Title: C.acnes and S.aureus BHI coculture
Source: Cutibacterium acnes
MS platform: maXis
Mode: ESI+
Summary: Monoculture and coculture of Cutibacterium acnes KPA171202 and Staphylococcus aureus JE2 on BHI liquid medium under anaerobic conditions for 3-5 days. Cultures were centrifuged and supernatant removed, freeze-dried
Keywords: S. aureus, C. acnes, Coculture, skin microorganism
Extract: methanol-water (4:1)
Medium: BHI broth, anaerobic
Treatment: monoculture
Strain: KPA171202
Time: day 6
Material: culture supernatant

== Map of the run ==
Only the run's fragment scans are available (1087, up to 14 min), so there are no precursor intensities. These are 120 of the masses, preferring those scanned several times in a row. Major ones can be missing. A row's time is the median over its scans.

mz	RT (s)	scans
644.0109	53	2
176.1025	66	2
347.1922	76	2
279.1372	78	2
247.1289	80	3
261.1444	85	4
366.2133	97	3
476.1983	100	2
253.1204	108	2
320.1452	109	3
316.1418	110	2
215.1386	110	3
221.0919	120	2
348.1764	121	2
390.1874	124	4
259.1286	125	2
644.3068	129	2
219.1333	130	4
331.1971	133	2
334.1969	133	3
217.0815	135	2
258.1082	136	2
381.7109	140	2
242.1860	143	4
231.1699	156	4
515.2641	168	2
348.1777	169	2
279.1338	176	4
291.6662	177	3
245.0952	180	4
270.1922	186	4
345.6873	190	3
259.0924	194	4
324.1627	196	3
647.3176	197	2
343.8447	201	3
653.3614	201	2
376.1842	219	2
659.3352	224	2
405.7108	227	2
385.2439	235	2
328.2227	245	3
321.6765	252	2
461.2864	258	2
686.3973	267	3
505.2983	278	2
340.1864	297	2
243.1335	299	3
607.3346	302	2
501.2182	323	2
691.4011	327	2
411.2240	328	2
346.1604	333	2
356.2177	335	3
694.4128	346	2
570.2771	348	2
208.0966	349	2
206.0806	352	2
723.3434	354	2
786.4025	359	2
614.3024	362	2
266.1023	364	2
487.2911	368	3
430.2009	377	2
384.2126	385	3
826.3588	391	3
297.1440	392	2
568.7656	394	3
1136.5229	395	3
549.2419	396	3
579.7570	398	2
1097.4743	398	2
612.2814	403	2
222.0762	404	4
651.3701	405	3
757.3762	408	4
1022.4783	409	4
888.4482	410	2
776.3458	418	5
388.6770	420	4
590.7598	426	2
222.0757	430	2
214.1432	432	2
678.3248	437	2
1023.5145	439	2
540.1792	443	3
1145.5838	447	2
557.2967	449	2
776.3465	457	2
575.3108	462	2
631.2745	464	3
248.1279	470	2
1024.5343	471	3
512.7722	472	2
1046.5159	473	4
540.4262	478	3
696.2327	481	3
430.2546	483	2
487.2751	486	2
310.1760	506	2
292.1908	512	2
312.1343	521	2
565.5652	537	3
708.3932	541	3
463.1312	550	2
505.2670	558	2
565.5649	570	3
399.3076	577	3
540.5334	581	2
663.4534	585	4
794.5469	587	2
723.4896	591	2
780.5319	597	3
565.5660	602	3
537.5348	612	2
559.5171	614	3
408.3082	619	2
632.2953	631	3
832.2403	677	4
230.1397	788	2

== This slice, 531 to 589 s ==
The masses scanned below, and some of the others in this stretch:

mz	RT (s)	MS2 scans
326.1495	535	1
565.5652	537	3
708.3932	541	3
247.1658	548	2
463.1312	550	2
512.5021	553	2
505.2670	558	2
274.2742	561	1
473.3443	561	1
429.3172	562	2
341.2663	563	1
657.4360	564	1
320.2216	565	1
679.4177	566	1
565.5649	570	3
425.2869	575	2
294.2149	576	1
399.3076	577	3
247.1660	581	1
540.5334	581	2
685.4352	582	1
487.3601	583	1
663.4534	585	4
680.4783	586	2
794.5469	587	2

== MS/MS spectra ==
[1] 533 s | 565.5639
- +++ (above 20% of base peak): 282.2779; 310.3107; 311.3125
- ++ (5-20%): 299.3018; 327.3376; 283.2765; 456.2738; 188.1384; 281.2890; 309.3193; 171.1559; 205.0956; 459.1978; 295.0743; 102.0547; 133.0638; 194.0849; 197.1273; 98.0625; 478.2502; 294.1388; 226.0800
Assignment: Composition C36H73N2O2+; not identified further. This scan alone may not settle the call.

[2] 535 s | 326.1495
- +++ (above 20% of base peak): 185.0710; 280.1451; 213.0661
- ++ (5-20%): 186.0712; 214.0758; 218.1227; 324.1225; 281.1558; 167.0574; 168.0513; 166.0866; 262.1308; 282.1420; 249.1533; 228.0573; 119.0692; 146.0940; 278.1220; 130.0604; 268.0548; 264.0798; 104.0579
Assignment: Ion C18H20N3O3+, likely [M+H]+ of C18H19N3O3; structure open.

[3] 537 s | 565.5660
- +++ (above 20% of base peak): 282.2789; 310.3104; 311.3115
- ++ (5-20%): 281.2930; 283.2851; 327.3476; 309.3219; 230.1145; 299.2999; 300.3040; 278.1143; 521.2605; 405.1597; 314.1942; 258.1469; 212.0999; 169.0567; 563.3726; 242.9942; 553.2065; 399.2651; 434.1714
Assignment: Best ion formula, uncertain: C36H73N2O2+.
Annotated peaks: 281.2930: C18H37N2+; 282.2789: C18H36NO+; 310.3104: C20H40NO+
Possible structures for C36H72N2O2 [M+H]+ (probability): N-[2-(hexadecanoylamino)ethyl]octadecanamide, CCCCCCCCCCCCCCCCCC(=O)NCCNC(=O)CCCCCCCCCCCCCCC (0.18); N-[4-(hexadecanoylamino)butyl]hexadecanamide, CCCCCCCCCCCCCCCC(=O)NCCCCNC(=O)CCCCCCCCCCCCCCC (0.04); something else (0.78)

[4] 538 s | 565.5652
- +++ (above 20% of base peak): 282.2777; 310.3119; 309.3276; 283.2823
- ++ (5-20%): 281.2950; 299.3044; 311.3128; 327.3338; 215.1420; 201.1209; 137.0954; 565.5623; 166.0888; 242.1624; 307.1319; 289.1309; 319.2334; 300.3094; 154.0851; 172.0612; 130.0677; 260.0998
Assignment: Ion C36H73N2O2+, likely [M+H]+ of C36H72N2O2; structure open.

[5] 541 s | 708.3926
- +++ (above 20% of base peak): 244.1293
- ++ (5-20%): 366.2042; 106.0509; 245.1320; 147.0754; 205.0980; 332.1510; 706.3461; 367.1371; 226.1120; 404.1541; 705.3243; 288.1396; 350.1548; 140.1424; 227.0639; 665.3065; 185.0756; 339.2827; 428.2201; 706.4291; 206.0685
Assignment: Small ions: 147.0754 C5H11N2O3+, 140.1424 C9H18N+.

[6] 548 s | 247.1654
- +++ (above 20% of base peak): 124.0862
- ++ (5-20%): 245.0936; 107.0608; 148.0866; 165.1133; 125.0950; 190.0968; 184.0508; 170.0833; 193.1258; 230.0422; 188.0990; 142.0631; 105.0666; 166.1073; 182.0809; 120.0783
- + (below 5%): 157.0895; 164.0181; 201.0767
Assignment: Best ion formula, uncertain: C12H19N6+. This scan alone may not settle the call.
Annotated peaks: 107.0608: C6H7N2+; 124.0862: C6H10N3+; 148.0866: C8H10N3+; 165.1133: C8H13N4+; 166.1073: C7H12N5+

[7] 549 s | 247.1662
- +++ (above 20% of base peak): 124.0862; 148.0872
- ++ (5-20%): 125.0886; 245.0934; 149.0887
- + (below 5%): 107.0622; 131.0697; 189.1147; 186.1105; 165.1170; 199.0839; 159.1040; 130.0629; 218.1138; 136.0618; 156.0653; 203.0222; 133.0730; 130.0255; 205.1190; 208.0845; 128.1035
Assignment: Composition C12H19N6+; not identified further. This scan alone may not settle the call.
Annotated peaks: 124.0862: C6H10N3+; 148.0872: C8H10N3+

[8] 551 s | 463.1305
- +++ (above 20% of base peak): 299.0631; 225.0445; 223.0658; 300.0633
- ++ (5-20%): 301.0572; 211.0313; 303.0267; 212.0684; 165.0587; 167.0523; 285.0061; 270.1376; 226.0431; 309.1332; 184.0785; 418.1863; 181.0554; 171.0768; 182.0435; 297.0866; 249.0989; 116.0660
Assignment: Reads as siloxane background ion.

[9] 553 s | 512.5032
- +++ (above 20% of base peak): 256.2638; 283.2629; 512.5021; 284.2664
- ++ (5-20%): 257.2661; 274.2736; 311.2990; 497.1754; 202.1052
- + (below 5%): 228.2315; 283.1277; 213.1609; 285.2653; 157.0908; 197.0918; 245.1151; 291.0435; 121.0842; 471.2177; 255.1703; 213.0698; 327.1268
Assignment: Composition C32H66NO3+; not identified further. This scan alone may not settle the call.

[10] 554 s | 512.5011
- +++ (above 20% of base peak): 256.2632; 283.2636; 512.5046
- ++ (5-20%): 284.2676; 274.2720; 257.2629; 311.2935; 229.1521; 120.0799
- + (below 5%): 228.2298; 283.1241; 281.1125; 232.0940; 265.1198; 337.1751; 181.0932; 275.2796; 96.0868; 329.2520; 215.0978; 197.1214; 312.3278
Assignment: Best ion formula, uncertain: C32H66NO3+. This scan alone may not settle the call.
Annotated peaks: 120.0799: C8H10N+; 256.2632: C16H34NO+; 274.2720: C16H36NO2+; 311.2935: C20H39O2+; 512.5046: C32H66NO3+ precursor

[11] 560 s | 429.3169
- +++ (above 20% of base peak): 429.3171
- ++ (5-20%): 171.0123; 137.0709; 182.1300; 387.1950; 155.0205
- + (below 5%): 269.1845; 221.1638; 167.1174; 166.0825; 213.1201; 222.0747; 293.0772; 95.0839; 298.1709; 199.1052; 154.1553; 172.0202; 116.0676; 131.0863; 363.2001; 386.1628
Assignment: Small ions: 167.1174 C9H15N2O+, 137.0709 C7H9N2O+.

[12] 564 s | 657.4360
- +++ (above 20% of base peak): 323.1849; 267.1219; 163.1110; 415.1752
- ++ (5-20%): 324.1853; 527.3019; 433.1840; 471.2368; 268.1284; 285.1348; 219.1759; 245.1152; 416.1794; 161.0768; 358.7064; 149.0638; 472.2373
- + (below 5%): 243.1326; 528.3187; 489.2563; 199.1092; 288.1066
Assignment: [M+H]+ of C39H60O8; best candidate, uncertain: CC(C)(C)c1cc(CCC(=O)OCC(CO)(CO)COC(=O)CCc2cc(C(C)(C)C)c(O)c(C(C)(C)C)c2)cc(C(C)(C)C)c1O.
Annotated peaks: 163.1110: C11H15O+; 245.1152: C15H17O3+; 267.1219: C14H19O5+; 323.1849: C18H27O5+; 324.1853: C25H24+•; 433.1840: C23H29O8+; 471.2368: C27H35O7+
Possible structures for C39H60O8 [M+H]+ (probability): CC(C)(C)c1cc(CCC(=O)OCC(CO)(CO)COC(=O)CCc2cc(C(C)(C)C)c(O)c(C(C)(C)C)c2)cc(C(C)(C)C)c1O (0.61); CC(C)(C)c1cc(CCC(=O)OCC(C)(COC(=O)CCc2cc(C(C)(C)C)c(O)c(C(C)(C)C)c2)C(O)O)cc(C(C)(C)C)c1O (0.07); something else (0.32)

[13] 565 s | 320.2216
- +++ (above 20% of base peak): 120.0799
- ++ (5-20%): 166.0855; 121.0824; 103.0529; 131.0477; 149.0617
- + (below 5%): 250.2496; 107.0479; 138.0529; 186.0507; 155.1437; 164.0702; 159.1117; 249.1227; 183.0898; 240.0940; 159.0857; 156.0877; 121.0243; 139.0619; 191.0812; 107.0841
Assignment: Best ion formula, uncertain: C19H30NO3+. The call may need more than this one scan.
Annotated peaks: 103.0529: C8H7+; 107.0479: C7H7O+; 120.0799: C8H10N+; 131.0477: C9H7O+; 166.0855: C9H12NO2+

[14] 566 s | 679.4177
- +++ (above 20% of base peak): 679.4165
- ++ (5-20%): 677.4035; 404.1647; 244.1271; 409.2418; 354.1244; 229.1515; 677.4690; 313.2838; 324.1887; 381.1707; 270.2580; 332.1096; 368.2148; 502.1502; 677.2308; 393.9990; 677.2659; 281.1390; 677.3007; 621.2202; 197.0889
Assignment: Appears at about the same time as scan 12, and together they fit one molecule, C39H60O8, as [M+H]+ there and [M+Na]+ here. That would make the ion C39H60NaO8+.

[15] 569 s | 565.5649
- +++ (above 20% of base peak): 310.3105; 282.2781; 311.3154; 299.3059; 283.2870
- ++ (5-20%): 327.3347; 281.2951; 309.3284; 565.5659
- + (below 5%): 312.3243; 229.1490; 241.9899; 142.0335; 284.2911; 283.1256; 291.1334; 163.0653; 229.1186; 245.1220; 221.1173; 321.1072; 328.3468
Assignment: Composition C36H73N2O2+; not identified further.

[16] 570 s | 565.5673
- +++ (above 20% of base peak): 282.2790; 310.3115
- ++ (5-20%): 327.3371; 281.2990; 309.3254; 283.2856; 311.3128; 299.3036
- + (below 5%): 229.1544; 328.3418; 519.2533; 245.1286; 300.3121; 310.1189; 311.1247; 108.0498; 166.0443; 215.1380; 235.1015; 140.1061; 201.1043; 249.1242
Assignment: Best ion formula, uncertain: C36H73N2O2+. The call may need more than this one scan.
Annotated peaks: 282.2790: C18H36NO+; 299.3036: C18H39N2O+; 309.3254: C20H41N2+
Possible structures for C36H72N2O2 [M+H]+ (probability): N-[2-(hexadecanoylamino)ethyl]octadecanamide, CCCCCCCCCCCCCCCCCC(=O)NCCNC(=O)CCCCCCCCCCCCCCC (0.10); CCCCCCCCCCCCCCCC(=O)NCCN(CC)C(=O)CCCCCCCCCCCCCCC (in silico) (0.04); something else (0.86)

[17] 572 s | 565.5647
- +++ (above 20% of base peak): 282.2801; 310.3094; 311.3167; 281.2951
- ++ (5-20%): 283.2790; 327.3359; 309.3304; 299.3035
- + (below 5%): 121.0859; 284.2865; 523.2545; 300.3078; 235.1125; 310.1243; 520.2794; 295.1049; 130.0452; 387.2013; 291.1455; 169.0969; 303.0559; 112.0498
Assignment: Best ion formula, uncertain: C36H73N2O2+. The call may need more than this one scan.
Annotated peaks: 281.2951: C18H37N2+; 299.3035: C18H39N2O+; 310.3094: C20H40NO+; 327.3359: C20H43N2O+
Possible structures for C36H72N2O2 [M+H]+ (probability): N-[2-(hexadecanoylamino)ethyl]octadecanamide, CCCCCCCCCCCCCCCCCC(=O)NCCNC(=O)CCCCCCCCCCCCCCC (0.11); CCCCCCCCCCCCCCCC(=O)NCCN(CC)C(=O)CCCCCCCCCCCCCCC (in silico) (0.05); something else (0.84)

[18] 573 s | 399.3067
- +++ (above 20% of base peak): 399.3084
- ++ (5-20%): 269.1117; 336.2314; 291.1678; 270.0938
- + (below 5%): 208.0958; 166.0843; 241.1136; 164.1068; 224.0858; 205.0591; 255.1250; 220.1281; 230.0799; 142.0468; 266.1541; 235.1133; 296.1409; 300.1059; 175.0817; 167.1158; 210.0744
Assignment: Best ion formula, uncertain: C21H44NaO5+. Another ion of the same compound would help confirm this.

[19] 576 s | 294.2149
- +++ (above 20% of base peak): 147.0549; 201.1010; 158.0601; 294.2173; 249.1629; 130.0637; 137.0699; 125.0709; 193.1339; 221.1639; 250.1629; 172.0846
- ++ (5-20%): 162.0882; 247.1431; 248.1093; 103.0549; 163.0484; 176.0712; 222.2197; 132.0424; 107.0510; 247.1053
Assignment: No annotation.

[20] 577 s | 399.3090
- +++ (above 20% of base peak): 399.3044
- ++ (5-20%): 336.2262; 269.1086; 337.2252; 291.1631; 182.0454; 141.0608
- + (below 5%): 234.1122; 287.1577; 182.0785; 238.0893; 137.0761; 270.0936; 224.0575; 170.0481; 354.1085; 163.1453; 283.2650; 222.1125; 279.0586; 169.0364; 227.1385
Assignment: No confident match or formula.

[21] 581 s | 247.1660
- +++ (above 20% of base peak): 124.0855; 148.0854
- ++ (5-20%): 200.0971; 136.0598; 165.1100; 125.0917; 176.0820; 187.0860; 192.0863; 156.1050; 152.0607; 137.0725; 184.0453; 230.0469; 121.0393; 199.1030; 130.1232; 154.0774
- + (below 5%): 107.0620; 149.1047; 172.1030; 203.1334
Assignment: Best ion formula, uncertain: C12H19N6+. This scan alone may not settle the call.
Annotated peaks: 124.0855: C6H10N3+; 148.0854: C8H10N3+

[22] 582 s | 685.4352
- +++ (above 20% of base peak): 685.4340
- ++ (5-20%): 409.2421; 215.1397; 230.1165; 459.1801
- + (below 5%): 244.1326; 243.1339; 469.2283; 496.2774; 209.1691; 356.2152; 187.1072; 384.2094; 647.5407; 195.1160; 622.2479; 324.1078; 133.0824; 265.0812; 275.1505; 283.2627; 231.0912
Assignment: Composition C42H63NaO4P+; not identified further. Another ion of the same compound would help confirm this.

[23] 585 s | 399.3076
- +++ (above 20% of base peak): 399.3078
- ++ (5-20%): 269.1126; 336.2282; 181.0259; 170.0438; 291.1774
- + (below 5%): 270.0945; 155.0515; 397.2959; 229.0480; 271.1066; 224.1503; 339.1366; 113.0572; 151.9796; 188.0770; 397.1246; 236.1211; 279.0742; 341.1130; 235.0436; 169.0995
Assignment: Unassigned.

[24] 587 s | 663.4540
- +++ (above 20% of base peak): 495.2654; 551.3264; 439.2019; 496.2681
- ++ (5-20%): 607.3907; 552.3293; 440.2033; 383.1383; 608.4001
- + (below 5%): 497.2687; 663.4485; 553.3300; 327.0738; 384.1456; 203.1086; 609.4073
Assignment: C42H63O4P, seen as [M+H]+. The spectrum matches Tris(2,4-di-tert-butylphenyl)phosphate, C(C)(C)(C)c1cc(C(C)(C)C)ccc1OP(=O)(Oc1ccc(C(C)(C)C)cc1C(C)(C)C)Oc1ccc(C(C)(C)C)cc1C(C)(C)C (MSI level 2). (Organic acids and derivatives / Organic phosphoric acids and derivatives).
Annotated peaks: 383.1383: C22H24O4P+; 439.2019: C26H32O4P+; 495.2654: C30H40O4P+; 551.3264: C34H48O4P+; 607.3907: C38H56O4P+; 663.4485: C42H64O4P+ precursor

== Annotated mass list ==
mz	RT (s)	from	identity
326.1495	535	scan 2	probably C18H19N3O3 [M+H]+
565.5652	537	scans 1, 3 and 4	probably C36H72N2O2 [M+H]+
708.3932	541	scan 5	unknown
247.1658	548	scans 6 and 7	tentatively C12H19N6+
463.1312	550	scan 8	probably a siloxane background ion
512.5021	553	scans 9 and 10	probably C32H66NO3+
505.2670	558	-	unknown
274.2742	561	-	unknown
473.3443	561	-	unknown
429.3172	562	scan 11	unknown
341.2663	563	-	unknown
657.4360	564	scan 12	tentatively CC(C)(C)c1cc(CCC(=O)OCC(CO)(CO)COC(=O)CCc2cc(C(C)(C)C)c(O)c(C(C)(C)C)c2)cc(C(C)(C)C)c1O, C39H60O8 [M+H]+, usually a lab contaminant
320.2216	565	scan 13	tentatively C19H30NO3+
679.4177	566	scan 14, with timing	probably [M+Na]+ of the molecule that gives 657.4360 (C39H60O8), usually a lab contaminant
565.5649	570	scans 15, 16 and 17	probably C36H73N2O2+
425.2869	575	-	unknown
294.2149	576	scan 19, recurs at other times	unknown (perhaps background, or a peak's tail)
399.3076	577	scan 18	tentatively C21H44NaO5+
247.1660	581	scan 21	tentatively C12H19N6+
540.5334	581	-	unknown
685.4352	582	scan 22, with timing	probably [M+Na]+ of the molecule that gives 663.4534 (putatively Tris(2,4-di-tert-butylphenyl)phosphate), usually a lab contaminant
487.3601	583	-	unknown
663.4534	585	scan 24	putatively Tris(2,4-di-tert-butylphenyl)phosphate, C42H63O4P [M+H]+, usually a lab contaminant
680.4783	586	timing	probably [M+NH4]+ of the molecule that gives 663.4534 (putatively Tris(2,4-di-tert-butylphenyl)phosphate), usually a lab contaminant
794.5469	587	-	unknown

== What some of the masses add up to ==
- At 564 s, 2 masses probably come from one molecule, tentatively CC(C)(C)c1cc(CCC(=O)OCC(CO)(CO)COC(=O)CCc2cc(C(C)(C)C)c(O)c(C(C)(C)C)c2)cc(C(C)(C)C)c1O (C39H60O8), usually a lab contaminant: 657.4360 [M+H]+ and 679.4177 [M+Na]+.
- At 585 s, 3 masses probably come from one molecule, putatively Tris(2,4-di-tert-butylphenyl)phosphate (C42H63O4P), usually a lab contaminant: 663.4534 [M+H]+, 685.4352 [M+Na]+ and 680.4783 [M+NH4]+.